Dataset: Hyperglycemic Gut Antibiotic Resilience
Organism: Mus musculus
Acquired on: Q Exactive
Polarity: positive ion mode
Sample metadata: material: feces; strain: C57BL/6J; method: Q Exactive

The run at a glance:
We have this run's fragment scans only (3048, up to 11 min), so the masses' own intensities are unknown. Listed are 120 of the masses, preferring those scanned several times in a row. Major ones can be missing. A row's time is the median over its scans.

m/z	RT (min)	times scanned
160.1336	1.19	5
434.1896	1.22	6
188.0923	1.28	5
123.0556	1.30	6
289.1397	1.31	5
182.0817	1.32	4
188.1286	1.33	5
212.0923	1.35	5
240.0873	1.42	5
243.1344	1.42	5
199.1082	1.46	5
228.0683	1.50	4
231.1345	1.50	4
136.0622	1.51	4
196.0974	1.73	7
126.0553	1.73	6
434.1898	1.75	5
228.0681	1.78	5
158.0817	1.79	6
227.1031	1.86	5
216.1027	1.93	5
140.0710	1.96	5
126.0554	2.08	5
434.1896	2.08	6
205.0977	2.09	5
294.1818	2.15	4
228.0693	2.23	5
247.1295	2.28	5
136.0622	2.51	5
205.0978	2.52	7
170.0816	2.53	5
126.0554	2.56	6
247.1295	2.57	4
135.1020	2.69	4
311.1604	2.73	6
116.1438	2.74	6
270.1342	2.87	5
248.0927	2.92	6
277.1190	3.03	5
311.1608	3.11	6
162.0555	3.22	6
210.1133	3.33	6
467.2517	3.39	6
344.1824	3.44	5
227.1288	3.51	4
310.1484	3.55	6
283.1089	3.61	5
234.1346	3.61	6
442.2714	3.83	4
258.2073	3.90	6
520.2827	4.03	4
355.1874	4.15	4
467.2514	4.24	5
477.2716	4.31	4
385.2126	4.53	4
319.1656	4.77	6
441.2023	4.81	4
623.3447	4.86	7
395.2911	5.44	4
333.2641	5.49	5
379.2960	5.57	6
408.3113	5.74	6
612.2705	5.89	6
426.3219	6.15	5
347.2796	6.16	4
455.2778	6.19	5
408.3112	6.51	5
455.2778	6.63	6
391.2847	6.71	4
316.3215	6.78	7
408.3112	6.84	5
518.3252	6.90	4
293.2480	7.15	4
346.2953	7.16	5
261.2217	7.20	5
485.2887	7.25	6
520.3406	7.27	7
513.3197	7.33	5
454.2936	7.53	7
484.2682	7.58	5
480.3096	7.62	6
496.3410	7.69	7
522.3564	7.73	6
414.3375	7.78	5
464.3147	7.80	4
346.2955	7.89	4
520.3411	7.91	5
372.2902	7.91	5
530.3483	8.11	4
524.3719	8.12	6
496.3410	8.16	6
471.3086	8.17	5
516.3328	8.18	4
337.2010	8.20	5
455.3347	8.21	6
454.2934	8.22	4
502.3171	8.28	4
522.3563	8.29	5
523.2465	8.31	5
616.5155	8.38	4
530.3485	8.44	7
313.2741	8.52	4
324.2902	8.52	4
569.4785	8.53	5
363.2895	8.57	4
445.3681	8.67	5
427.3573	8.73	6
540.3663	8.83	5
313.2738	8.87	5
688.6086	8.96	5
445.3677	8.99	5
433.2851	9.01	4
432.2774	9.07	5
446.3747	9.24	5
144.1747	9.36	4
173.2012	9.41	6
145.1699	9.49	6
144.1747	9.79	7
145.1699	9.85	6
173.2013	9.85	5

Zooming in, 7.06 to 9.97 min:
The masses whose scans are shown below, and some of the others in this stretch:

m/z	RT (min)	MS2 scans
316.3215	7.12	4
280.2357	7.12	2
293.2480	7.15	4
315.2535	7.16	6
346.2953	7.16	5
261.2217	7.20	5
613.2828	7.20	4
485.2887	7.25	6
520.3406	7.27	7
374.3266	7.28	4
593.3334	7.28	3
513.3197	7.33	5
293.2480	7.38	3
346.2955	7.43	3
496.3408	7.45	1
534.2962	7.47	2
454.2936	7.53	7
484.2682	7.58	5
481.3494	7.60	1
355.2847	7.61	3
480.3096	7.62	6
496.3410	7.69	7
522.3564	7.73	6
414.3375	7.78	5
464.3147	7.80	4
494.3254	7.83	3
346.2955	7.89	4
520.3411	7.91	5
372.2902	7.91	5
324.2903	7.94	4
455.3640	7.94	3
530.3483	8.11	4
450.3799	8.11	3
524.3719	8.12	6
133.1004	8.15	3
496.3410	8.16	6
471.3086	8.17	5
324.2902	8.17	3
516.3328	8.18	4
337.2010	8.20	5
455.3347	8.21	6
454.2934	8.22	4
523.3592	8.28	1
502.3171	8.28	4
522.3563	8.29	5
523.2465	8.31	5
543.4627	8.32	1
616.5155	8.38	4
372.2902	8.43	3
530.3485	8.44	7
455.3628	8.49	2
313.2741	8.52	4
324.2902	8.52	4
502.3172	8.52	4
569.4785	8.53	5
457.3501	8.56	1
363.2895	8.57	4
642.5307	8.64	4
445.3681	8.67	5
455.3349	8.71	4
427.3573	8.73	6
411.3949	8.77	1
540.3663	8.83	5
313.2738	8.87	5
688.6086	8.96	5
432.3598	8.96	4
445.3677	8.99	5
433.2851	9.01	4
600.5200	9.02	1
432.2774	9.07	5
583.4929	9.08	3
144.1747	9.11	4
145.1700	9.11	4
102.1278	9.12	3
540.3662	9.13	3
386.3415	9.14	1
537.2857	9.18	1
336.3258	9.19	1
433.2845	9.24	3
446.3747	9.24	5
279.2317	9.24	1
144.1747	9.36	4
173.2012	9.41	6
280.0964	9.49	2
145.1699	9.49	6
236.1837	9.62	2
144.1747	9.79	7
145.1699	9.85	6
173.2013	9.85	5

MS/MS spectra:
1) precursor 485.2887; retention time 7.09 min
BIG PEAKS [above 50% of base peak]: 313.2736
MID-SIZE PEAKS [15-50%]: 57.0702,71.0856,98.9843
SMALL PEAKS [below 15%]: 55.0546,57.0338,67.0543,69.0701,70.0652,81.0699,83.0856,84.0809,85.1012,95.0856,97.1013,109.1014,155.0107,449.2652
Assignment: Tentatively the lipid LPG 16:0 (C22H45O9P, [M+H]+).
Peaks: 55.0546 C4H7+; 57.0338 C3H5O+; 57.0702 C4H9+; 67.0543 C5H7+; 69.0701 C5H9+; 71.0856 C5H11+; 81.0699 C6H9+; 83.0856 C6H11+; 85.1012 C6H13+; 95.0856 C7H11+; 98.9843 H4O4P+; 109.1014 C8H13+; 155.0107 C3H8O5P+; 313.2736 C19H37O3+; 449.2652 C22H42O7P+

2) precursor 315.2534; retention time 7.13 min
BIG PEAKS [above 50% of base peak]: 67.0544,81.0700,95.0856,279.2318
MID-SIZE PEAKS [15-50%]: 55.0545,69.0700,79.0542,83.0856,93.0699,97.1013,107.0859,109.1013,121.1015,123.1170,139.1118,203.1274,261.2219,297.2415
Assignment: Tentatively the lipid FA 18:1;O2 (C18H34O4, [M+H]+).
Peaks: 55.0545 C4H7+; 67.0544 C5H7+; 69.0700 C5H9+; 79.0542 C6H7+; 81.0700 C6H9+; 83.0856 C6H11+; 93.0699 C7H9+; 95.0856 C7H11+; 97.1013 C7H13+; 107.0859 C8H11+; 109.1013 C8H13+; 121.1015 C9H13+; 123.1170 C9H15+; 139.1118 C9H15O+; 203.1274 C10H19O4+; 261.2219 C18H29O+; 279.2318 C18H31O2+; 297.2415 C18H33O3+

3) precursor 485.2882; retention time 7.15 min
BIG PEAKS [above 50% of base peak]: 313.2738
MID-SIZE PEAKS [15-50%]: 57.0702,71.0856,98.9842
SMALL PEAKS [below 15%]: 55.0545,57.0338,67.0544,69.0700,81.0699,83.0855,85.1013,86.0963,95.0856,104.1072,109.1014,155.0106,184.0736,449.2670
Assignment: Tentatively the lipid LPG 16:0 (C22H45O9P, [M+H]+).
Peaks: 57.0338 C3H5O+; 57.0702 C4H9+; 67.0544 C5H7+; 69.0700 C5H9+; 71.0856 C5H11+; 81.0699 C6H9+; 83.0855 C6H11+; 85.1013 C6H13+; 95.0856 C7H11+; 98.9842 H4O4P+; 109.1014 C8H13+; 155.0106 C3H8O5P+; 313.2738 C19H37O3+; 449.2670 C22H42O7P+

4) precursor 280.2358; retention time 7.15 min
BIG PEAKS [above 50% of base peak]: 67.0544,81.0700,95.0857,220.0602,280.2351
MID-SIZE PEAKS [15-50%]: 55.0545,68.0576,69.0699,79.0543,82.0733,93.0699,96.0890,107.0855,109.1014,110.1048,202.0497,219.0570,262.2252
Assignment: Composition C18H31O2+; not identified further. Class: Fatty Acyls. What was isolated is the M+1 isotope of that ion.

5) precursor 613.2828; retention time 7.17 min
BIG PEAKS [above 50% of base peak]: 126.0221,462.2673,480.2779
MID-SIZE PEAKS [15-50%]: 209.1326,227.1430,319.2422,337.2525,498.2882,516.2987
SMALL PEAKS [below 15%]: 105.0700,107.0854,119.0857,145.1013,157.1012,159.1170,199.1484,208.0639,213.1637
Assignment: Composition C26H49N2O10S2+; not identified further. Class: Steroids and steroid derivatives.
Peaks: 105.0700 C8H9+; 107.0854 C8H11+; 119.0857 C9H11+; 126.0221 C2H8NO3S+; 145.1013 C11H13+; 157.1012 C12H13+; 159.1170 C12H15+; 199.1484 C15H19+; 208.0639 C7H14NO4S+; 213.1637 C16H21+; 227.1430 C16H19O+; 516.2987 C26H46NO7S+

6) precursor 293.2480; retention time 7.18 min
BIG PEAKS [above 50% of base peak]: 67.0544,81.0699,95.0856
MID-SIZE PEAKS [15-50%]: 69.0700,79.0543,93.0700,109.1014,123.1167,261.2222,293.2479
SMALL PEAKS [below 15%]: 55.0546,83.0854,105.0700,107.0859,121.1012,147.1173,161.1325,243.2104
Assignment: Tentatively the lipid FA 18:3 methyl ester (C19H32O2, [M+H]+).
Peaks: 55.0546 C4H7+; 67.0544 C5H7+; 69.0700 C5H9+; 79.0543 C6H7+; 81.0699 C6H9+; 83.0854 C6H11+; 93.0700 C7H9+; 95.0856 C7H11+; 105.0700 C8H9+; 107.0859 C8H11+; 109.1014 C8H13+; 121.1012 C9H13+; 123.1167 C9H15+; 147.1173 C11H15+; 161.1325 C12H17+; 243.2104 C18H27+; 261.2222 C18H29O+; 293.2479 precursor

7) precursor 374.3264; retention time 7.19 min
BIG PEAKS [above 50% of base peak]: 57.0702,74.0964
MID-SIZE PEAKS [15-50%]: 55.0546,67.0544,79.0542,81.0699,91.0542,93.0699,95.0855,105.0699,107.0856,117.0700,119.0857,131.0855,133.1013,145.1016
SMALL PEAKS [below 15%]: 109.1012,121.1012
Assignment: Candidate ion formulas, none certain: C21H44NO4+ 0.85. If C21H44NO4+: assigned product ions: 145.1016 C11H13+, 133.1013 C10H13+, 131.0855 C10H11+, 121.1012 C9H13+, 119.0857 C9H11+, 117.0700 C9H9+, 109.1012 C8H13+, 107.0856 C8H11+, 105.0699 C8H9+, 95.0855 C7H11+, 93.0699 C7H9+, 91.0542 C7H7+, 81.0699 C6H9+, 79.0542 C6H7+, 67.0544 C5H7+, 57.0702 C4H9+, 55.0546 C4H7+. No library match.

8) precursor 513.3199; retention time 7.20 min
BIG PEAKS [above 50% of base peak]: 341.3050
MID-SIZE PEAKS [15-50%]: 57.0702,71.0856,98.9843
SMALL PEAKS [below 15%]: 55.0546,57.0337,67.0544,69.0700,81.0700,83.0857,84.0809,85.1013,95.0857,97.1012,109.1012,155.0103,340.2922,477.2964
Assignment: Probably LPG 18:0, C24H49O9P, as [M+H]+.
Peaks: 55.0546 C4H7+; 57.0337 C3H5O+; 57.0702 C4H9+; 67.0544 C5H7+; 69.0700 C5H9+; 71.0856 C5H11+; 81.0700 C6H9+; 83.0857 C6H11+; 85.1013 C6H13+; 95.0857 C7H11+; 97.1012 C7H13+; 98.9843 H4O4P+; 109.1012 C8H13+; 155.0103 C3H8O5P+; 341.3050 C21H41O3+; 477.2964 C24H46O7P+

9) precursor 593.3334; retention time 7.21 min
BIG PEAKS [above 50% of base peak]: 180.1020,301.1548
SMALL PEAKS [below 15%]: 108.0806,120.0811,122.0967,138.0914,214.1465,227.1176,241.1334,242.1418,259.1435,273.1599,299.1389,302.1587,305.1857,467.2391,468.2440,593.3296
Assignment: C33H45N4O6+; most likely C33H44N4O6 as [M+H]+. No structure assigned. Class: Tetrapyrroles and derivatives.
Peaks: 180.1020 C10H14NO2+; 273.1599 C16H21N2O2+; 301.1548 C17H21N2O3+; 305.1857 C17H25N2O3+; 593.3296 precursor

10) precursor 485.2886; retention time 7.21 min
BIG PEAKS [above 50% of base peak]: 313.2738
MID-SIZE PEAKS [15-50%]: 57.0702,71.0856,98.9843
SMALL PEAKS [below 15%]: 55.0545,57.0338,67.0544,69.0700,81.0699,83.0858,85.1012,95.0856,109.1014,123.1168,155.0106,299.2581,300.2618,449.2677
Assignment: Tentatively the lipid LPG 16:0 (C22H45O9P, [M+H]+).
Peaks: 55.0545 C4H7+; 57.0338 C3H5O+; 57.0702 C4H9+; 67.0544 C5H7+; 69.0700 C5H9+; 71.0856 C5H11+; 81.0699 C6H9+; 83.0858 C6H11+; 85.1012 C6H13+; 95.0856 C7H11+; 98.9843 H4O4P+; 109.1014 C8H13+; 155.0106 C3H8O5P+; 299.2581 C18H35O3+; 313.2738 C19H37O3+; 449.2677 C22H42O7P+

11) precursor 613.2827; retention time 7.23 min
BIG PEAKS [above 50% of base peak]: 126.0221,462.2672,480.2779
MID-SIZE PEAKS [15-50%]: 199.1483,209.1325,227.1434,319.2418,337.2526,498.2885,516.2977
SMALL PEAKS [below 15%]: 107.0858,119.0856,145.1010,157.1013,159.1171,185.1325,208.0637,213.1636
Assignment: Composition C26H49N2O10S2+; not identified further. Class: Steroids and steroid derivatives.
Peaks: 107.0858 C8H11+; 119.0856 C9H11+; 126.0221 C2H8NO3S+; 145.1010 C11H13+; 157.1013 C12H13+; 159.1171 C12H15+; 185.1325 C14H17+; 199.1483 C15H19+; 208.0637 C7H14NO4S+; 213.1636 C16H21+; 227.1434 C16H19O+; 516.2977 C26H46NO7S+

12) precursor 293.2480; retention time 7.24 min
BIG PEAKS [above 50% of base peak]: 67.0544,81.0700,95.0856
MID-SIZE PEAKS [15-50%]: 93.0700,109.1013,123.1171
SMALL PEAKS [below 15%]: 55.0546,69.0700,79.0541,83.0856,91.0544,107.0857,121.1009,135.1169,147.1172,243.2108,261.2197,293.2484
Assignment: Tentatively the lipid FA 18:3 methyl ester (C19H32O2, [M+H]+).
Peaks: 55.0546 C4H7+; 67.0544 C5H7+; 69.0700 C5H9+; 79.0541 C6H7+; 81.0700 C6H9+; 83.0856 C6H11+; 91.0544 C7H7+; 93.0700 C7H9+; 95.0856 C7H11+; 107.0857 C8H11+; 109.1013 C8H13+; 121.1009 C9H13+; 123.1171 C9H15+; 135.1169 C10H15+; 147.1172 C11H15+; 243.2108 C18H27+; 293.2484 precursor

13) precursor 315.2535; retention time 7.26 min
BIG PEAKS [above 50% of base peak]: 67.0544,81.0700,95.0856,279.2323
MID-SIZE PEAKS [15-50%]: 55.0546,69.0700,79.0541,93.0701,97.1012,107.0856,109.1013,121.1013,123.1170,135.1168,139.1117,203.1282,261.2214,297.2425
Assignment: Tentatively the lipid FA 18:1;O2 (C18H34O4, [M+H]+).
Peaks: 55.0546 C4H7+; 67.0544 C5H7+; 69.0700 C5H9+; 79.0541 C6H7+; 81.0700 C6H9+; 93.0701 C7H9+; 95.0856 C7H11+; 97.1012 C7H13+; 107.0856 C8H11+; 109.1013 C8H13+; 121.1013 C9H13+; 123.1170 C9H15+; 135.1168 C10H15+; 139.1117 C9H15O+; 203.1282 C10H19O4+; 261.2214 C18H29O+; 279.2323 C18H31O2+; 297.2425 C18H33O3+

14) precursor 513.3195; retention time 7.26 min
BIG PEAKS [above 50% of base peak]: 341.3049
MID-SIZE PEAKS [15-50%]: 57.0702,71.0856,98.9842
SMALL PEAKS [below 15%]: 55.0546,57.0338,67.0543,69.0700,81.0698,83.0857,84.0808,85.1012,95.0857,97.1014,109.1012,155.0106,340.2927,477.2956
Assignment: Probably LPG 18:0, C24H49O9P, as [M+H]+.
Peaks: 55.0546 C4H7+; 57.0338 C3H5O+; 57.0702 C4H9+; 67.0543 C5H7+; 69.0700 C5H9+; 71.0856 C5H11+; 81.0698 C6H9+; 83.0857 C6H11+; 85.1012 C6H13+; 95.0857 C7H11+; 97.1014 C7H13+; 98.9842 H4O4P+; 109.1012 C8H13+; 155.0106 C3H8O5P+; 341.3049 C21H41O3+

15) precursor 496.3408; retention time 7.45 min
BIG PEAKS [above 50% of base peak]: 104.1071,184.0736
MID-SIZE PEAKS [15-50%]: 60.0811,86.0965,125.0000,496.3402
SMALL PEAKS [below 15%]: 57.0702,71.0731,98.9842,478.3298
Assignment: lysophosphatidylcholine; LPC 16:0; C24H50NO7P; [M+H]+.
Peaks: 60.0811 C3H10N+; 86.0965 C5H12N+; 104.1071 C5H14NO+; 125.0000 C2H6O4P+; 184.0736 C5H15NO4P+; 478.3298 C24H49NO6P+; 496.3402 precursor

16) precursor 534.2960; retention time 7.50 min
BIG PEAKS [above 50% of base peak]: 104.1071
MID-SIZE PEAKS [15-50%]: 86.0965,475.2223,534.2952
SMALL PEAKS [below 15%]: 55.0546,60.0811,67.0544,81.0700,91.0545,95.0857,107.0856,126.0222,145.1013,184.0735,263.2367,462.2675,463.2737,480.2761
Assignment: Elutes with scan 15, and together they fit one molecule, C24H50NO7P, as [M+H]+ there and [M+K]+ here. Probably LPC 16:0, C24H50NO7P, as [M+K]+.
Peaks: 60.0811 C3H10N+; 67.0544 C5H7+; 81.0700 C6H9+; 86.0965 C5H12N+; 104.1071 C5H14NO+; 475.2223 C21H41KO7P+; 534.2952 precursor

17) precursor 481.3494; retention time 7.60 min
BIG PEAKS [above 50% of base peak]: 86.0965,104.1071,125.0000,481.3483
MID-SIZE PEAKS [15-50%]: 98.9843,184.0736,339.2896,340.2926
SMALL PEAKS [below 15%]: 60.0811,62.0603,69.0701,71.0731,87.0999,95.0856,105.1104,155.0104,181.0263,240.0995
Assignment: Tentative composition C24H51NO6P+. What was isolated is the M+1 isotope of that ion.

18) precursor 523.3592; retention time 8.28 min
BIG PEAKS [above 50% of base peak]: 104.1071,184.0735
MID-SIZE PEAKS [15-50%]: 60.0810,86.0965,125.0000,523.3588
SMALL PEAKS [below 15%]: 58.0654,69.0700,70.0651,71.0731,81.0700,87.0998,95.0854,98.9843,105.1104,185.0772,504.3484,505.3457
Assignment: Composition C26H53NO7P+; not identified further. Class: Glycerophospholipids. What was isolated is the M+1 isotope of that ion.

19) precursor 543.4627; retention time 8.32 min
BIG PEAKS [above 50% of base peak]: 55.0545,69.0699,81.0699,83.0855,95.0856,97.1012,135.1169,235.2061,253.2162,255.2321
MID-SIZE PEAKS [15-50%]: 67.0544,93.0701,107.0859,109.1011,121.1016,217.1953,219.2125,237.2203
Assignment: Low-mass fragments fit 135.1169 C10H15+, 121.1016 C9H13+, 109.1011 C8H13+, 107.0859 C8H11+, 97.1012 C7H13+, 95.0856 C7H11+, 93.0701 C7H9+, 83.0855 C6H11+, 81.0699 C6H9+, 69.0699 C5H9+, 67.0544 C5H7+, 55.0545 C4H7+. Formula: undetermined. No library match.

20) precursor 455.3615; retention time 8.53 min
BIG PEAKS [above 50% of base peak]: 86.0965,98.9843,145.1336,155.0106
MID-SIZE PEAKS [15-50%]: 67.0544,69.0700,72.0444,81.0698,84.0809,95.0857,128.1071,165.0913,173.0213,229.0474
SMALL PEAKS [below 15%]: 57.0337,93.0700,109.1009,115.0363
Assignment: C29H47N2O2+; most likely C29H46N2O2 as [M+H]+. No structure assigned.
Peaks: 57.0337 C3H5O+; 67.0544 C5H7+; 69.0700 C5H9+; 72.0444 C3H6NO+; 81.0698 C6H9+; 84.0809 C5H10N+; 86.0965 C5H12N+; 93.0700 C7H9+; 95.0857 C7H11+; 109.1009 C8H13+; 128.1071 C7H14NO+; 145.1336 C7H17N2O+; 165.0913 C10H13O2+

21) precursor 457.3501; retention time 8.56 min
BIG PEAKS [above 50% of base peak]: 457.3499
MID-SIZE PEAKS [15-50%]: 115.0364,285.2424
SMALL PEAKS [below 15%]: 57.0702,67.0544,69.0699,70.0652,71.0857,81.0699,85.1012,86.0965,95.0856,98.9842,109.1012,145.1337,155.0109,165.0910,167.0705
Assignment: Low-mass fragments fit 145.1337 C7H17N2O+, 109.1012 C8H13+, 95.0856 C7H11+, 86.0965 C5H12N+, 85.1012 C6H13+, 81.0699 C6H9+, 71.0857 C5H11+, 70.0652 C4H8N+, 69.0699 C5H9+, 67.0544 C5H7+, 57.0702 C4H9+. Possible markers: 86.0965 (leucine or isoleucine immonium). Candidate ion formulas, none certain: C22H45N6O4+ 0.19. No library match.

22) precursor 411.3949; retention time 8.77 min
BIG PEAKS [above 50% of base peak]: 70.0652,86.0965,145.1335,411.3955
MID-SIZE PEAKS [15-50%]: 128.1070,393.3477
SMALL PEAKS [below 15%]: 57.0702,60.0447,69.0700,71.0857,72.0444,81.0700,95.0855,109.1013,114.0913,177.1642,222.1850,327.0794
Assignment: Candidate ion formulas, none certain: C25H51N2O2+ 0.57. If right, neutral C25H50N2O2, [M+H]+. If C25H51N2O2+: assigned ions: 177.1642 C13H21+, 145.1335 C7H17N2O+, 128.1070 C7H14NO+, 114.0913 C6H12NO+, 109.1013 C8H13+, 95.0855 C7H11+, 86.0965 C5H12N+, 81.0700 C6H9+, 72.0444 C3H6NO+, 70.0652 C4H8N+, 69.0700 C5H9+, 60.0447 C2H6NO+, 57.0702 C4H9+. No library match.

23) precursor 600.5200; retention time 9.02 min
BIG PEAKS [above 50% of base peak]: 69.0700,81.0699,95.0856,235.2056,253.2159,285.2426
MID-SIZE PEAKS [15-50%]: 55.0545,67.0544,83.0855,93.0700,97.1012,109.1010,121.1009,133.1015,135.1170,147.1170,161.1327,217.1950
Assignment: Tentative composition C35H70NO6+.
Peaks: 55.0545 C4H7+; 67.0544 C5H7+; 69.0700 C5H9+; 81.0699 C6H9+; 83.0855 C6H11+; 93.0700 C7H9+; 95.0856 C7H11+; 97.1012 C7H13+; 109.1010 C8H13+; 121.1009 C9H13+; 133.1015 C10H13+; 135.1170 C10H15+; 147.1170 C11H15+; 161.1327 C12H17+; 217.1950 C16H25+; 235.2056 C16H27O+; 253.2159 C16H29O2+; 285.2426 C17H33O3+

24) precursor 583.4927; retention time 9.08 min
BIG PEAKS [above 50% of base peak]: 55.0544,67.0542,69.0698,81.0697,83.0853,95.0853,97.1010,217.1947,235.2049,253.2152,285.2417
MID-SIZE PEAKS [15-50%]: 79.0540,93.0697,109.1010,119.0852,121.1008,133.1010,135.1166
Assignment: Tentative composition C35H67O6+. Another ion of the same compound would help confirm this.
Peaks: 55.0544 C4H7+; 67.0542 C5H7+; 69.0698 C5H9+; 79.0540 C6H7+; 81.0697 C6H9+; 83.0853 C6H11+; 93.0697 C7H9+; 95.0853 C7H11+; 97.1010 C7H13+; 109.1010 C8H13+; 119.0852 C9H11+; 121.1008 C9H13+; 133.1010 C10H13+; 135.1166 C10H15+; 217.1947 C16H25+; 235.2049 C16H27O+; 285.2417 C17H33O3+

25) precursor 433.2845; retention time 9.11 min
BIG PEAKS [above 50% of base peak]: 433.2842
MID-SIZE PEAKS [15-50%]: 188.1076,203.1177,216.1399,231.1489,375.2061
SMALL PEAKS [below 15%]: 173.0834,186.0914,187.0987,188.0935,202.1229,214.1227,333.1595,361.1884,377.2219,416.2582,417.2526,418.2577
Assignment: [M+H]+ of C28H36N2O2, probably CCOc1ccc2c(c1)C(C)=CC(C)(C)N2c1cc(OCC)cc2c1NC(C)(C)C=C2C. Class: Quinolines and derivatives.
Structure candidates for C28H36N2O2 [M+H]+, most likely first: CCOc1ccc2c(c1)C(C)=CC(C)(C)N2c1cc(OCC)cc2c1NC(C)(C)C=C2C: 80%; something else: 20%
Peaks: 173.0834 C11H11NO+•; 186.0914 C12H12NO+; 187.0987 C12H13NO+•; 188.1076 C12H14NO+; 202.1229 C13H16NO+; 203.1177 C12H15N2O+; 214.1227 C14H16NO+; 231.1489 C14H19N2O+; 333.1595 C21H21N2O2+; 375.2061 C24H27N2O2+; 377.2219 C24H29N2O2+; 416.2582 C28H34NO2+; 417.2526 C27H33N2O2+; 433.2842 precursor

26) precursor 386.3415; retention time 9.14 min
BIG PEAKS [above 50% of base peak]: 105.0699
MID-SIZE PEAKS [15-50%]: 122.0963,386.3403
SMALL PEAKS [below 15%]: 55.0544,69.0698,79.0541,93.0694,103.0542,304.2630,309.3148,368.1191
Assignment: Tentatively the lipid FA 18:1 amide of phenethylamine (C26H43NO, [M+H]+).
Peaks: 55.0544 C4H7+; 69.0698 C5H9+; 79.0541 C6H7+; 105.0699 C8H9+; 122.0963 C8H12N+; 386.3403 precursor

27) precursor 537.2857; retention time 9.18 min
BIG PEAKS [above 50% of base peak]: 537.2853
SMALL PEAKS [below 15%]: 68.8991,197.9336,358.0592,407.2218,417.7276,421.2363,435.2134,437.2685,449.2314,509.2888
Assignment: Losses from the precursor: CO to 509.2888. Candidate ion formulas, none certain: C32H41O7+ 0.68. If right, neutral C32H40O7, [M+H]+. If C32H41O7+: fragments: 509.2888 C31H41O6+, 449.2314 C28H33O5+, 437.2685 C28H37O4+, 421.2363 C27H33O4+, 407.2218 C26H31O4+. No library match.

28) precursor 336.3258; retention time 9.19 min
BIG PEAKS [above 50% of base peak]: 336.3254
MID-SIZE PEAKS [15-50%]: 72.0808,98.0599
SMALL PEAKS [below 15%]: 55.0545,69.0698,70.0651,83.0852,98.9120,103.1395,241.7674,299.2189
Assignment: C22H42NO+; most likely C22H41NO as [M+H]+. No structure assigned. Class: Pyrrolidines.
Peaks: 55.0545 C4H7+; 69.0698 C5H9+; 70.0651 C4H8N+; 72.0808 C4H10N+; 83.0852 C6H11+; 98.0599 C5H8NO+; 336.3254 precursor

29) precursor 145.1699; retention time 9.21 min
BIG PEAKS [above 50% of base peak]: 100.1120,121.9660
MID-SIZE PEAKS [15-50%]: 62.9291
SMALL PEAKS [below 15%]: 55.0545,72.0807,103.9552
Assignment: C8H21N2+; most likely C8H20N2 as [M+H]+. No structure assigned. Much of the strong signal is not assigned to this ion.

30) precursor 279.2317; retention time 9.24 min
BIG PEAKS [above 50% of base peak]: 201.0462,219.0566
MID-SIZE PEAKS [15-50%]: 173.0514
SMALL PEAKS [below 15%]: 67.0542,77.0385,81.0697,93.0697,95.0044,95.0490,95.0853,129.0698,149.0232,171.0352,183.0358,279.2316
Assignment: Composition C18H31O2+; not identified further. This scan alone may not settle the call.

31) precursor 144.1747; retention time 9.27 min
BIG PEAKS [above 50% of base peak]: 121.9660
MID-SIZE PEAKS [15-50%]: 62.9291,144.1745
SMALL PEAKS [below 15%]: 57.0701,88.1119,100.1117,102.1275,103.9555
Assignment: Tentative composition C9H22N+. Much of the strong signal is not assigned to this ion.

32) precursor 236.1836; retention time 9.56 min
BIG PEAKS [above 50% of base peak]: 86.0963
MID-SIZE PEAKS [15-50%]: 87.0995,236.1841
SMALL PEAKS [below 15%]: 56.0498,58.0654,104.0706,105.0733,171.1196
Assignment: Low-mass fragments fit 104.0706 C4H10NO2+, 86.0963 C5H12N+. Possible markers: 86.0963 (leucine or isoleucine immonium). Formula: undetermined. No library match.

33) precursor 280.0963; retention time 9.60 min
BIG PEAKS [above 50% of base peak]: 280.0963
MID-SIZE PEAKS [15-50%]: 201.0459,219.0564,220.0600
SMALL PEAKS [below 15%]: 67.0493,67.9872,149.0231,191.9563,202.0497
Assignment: Likely calcium adduct ion: CaC11H18N3O3+.

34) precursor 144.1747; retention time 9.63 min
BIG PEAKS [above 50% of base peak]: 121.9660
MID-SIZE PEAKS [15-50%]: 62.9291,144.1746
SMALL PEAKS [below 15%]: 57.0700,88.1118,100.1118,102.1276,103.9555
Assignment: Tentative composition C9H22N+. Much of the strong signal is not assigned to this ion.

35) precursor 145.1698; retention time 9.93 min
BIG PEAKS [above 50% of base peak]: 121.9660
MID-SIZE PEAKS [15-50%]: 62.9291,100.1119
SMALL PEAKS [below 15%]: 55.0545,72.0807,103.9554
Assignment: C8H21N2+; most likely C8H20N2 as [M+H]+. No structure assigned. Much of the strong signal is not assigned to this ion.

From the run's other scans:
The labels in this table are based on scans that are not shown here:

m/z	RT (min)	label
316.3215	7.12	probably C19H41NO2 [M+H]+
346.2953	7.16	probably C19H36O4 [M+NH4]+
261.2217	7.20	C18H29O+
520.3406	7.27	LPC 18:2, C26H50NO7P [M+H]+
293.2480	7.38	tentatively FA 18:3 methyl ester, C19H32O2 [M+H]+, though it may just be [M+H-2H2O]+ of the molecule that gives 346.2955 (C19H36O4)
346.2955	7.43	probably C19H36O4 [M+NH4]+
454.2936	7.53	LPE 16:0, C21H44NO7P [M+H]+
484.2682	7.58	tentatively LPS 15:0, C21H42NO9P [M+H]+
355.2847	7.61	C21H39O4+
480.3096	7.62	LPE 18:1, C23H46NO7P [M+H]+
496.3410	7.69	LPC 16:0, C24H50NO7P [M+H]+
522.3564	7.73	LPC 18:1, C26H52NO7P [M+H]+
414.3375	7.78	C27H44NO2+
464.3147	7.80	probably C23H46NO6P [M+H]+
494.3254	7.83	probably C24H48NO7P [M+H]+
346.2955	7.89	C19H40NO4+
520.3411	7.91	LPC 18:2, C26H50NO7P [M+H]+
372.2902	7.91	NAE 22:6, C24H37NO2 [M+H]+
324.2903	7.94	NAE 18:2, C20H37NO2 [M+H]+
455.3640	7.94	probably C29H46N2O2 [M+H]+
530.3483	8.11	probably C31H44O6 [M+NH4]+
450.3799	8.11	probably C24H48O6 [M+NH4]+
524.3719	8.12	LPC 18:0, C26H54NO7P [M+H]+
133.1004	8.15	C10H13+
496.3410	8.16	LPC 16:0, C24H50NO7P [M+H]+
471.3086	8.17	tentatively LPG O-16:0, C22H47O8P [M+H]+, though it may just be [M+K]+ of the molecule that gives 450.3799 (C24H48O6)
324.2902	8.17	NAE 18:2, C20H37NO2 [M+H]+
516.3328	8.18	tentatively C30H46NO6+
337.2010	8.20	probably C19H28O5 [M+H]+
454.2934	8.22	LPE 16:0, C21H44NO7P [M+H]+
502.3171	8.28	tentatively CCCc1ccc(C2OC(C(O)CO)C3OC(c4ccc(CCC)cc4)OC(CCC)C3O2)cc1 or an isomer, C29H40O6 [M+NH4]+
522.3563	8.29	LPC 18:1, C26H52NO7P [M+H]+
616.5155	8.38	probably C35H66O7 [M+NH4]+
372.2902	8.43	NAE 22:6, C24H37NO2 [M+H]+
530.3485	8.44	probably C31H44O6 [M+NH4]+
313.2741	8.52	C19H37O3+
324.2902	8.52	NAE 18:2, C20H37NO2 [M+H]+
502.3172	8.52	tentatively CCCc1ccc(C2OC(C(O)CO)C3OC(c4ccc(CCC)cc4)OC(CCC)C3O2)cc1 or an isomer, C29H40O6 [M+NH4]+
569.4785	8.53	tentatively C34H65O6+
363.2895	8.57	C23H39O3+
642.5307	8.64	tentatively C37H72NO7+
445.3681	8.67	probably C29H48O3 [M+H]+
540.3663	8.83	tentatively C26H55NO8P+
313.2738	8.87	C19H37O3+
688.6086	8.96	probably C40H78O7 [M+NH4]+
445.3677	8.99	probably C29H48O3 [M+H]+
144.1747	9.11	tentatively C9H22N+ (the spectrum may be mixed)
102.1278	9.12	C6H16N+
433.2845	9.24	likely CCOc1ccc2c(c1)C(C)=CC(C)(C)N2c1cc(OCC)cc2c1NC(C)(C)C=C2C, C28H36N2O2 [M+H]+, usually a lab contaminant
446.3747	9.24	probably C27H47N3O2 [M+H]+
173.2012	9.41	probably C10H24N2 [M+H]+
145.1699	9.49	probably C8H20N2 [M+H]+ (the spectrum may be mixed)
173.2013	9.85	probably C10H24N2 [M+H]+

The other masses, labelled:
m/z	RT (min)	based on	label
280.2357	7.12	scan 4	perhaps an isotope peak of C18H31O2+
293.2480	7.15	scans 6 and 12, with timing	tentatively FA 18:3 methyl ester, C19H32O2 [M+H]+, though it may just be [M+H-2H2O]+ of the molecule that gives 346.2953 (C19H36O4)
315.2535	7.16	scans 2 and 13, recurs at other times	tentatively FA 18:1;O2, C18H34O4 [M+H]+ (perhaps background, or a peak's tail)
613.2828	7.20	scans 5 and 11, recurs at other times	C26H49N2O10S2+ (perhaps background, or a peak's tail)
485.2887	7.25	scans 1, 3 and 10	tentatively LPG 16:0, C22H45O9P [M+H]+
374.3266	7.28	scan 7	unknown
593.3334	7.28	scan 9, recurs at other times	probably C33H44N4O6 [M+H]+ (perhaps background, or a peak's tail)
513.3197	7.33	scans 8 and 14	likely LPG 18:0, C24H49O9P [M+H]+
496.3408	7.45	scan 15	LPC 16:0, C24H50NO7P [M+H]+
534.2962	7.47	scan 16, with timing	probably [M+K]+ of the molecule that gives 496.3408 (LPC 16:0)
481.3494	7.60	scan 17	perhaps an isotope peak of C24H51NO6P+
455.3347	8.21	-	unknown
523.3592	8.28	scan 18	perhaps an isotope peak of C26H53NO7P+
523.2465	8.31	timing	probably [M+K]+ of the molecule that gives 502.3171 (C29H40O6)
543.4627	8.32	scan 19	unknown
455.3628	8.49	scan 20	probably C29H46N2O2 [M+H]+
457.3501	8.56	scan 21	unknown
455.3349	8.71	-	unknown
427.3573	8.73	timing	probably [M+H-H2O]+ of the molecule that gives 445.3681 (C29H48O3)
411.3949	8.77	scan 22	unknown
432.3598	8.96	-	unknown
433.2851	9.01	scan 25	likely CCOc1ccc2c(c1)C(C)=CC(C)(C)N2c1cc(OCC)cc2c1NC(C)(C)C=C2C, C28H36N2O2 [M+H]+, usually a lab contaminant
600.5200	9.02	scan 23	tentatively C35H70NO6+
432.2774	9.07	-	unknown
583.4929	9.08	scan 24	tentatively C35H67O6+
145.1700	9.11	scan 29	probably C8H20N2 [M+H]+ (the spectrum may be mixed)
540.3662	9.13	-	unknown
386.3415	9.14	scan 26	tentatively FA 18:1 amide of phenethylamine, C26H43NO [M+H]+
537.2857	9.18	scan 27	unknown
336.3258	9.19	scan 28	probably C22H41NO [M+H]+
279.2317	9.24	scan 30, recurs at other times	probably C18H31O2+ (perhaps background, or a peak's tail)
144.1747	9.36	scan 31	tentatively C9H22N+ (the spectrum may be mixed)
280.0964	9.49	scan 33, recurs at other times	probably a calcium adduct ion (perhaps background, or a peak's tail)
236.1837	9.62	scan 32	unknown
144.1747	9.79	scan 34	tentatively C9H22N+ (the spectrum may be mixed)
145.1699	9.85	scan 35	probably C8H20N2 [M+H]+ (the spectrum may be mixed)

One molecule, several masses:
- At 7.45 min, 2 masses probably come from one molecule, LPC 16:0 (C24H50NO7P): 496.3408 [M+H]+ and 534.2962 [M+K]+.
- At 8.28 min, 2 masses probably come from one molecule, tentatively CCCc1ccc(C2OC(C(O)CO)C3OC(c4ccc(CCC)cc4)OC(CCC)C3O2)cc1 or an isomer (C29H40O6): 502.3171 [M+NH4]+ and 523.2465 [M+K]+.
- At 8.67 min, 2 masses probably come from one molecule, C29H48O3: 445.3681 [M+H]+ and 427.3573 [M+H-H2O]+.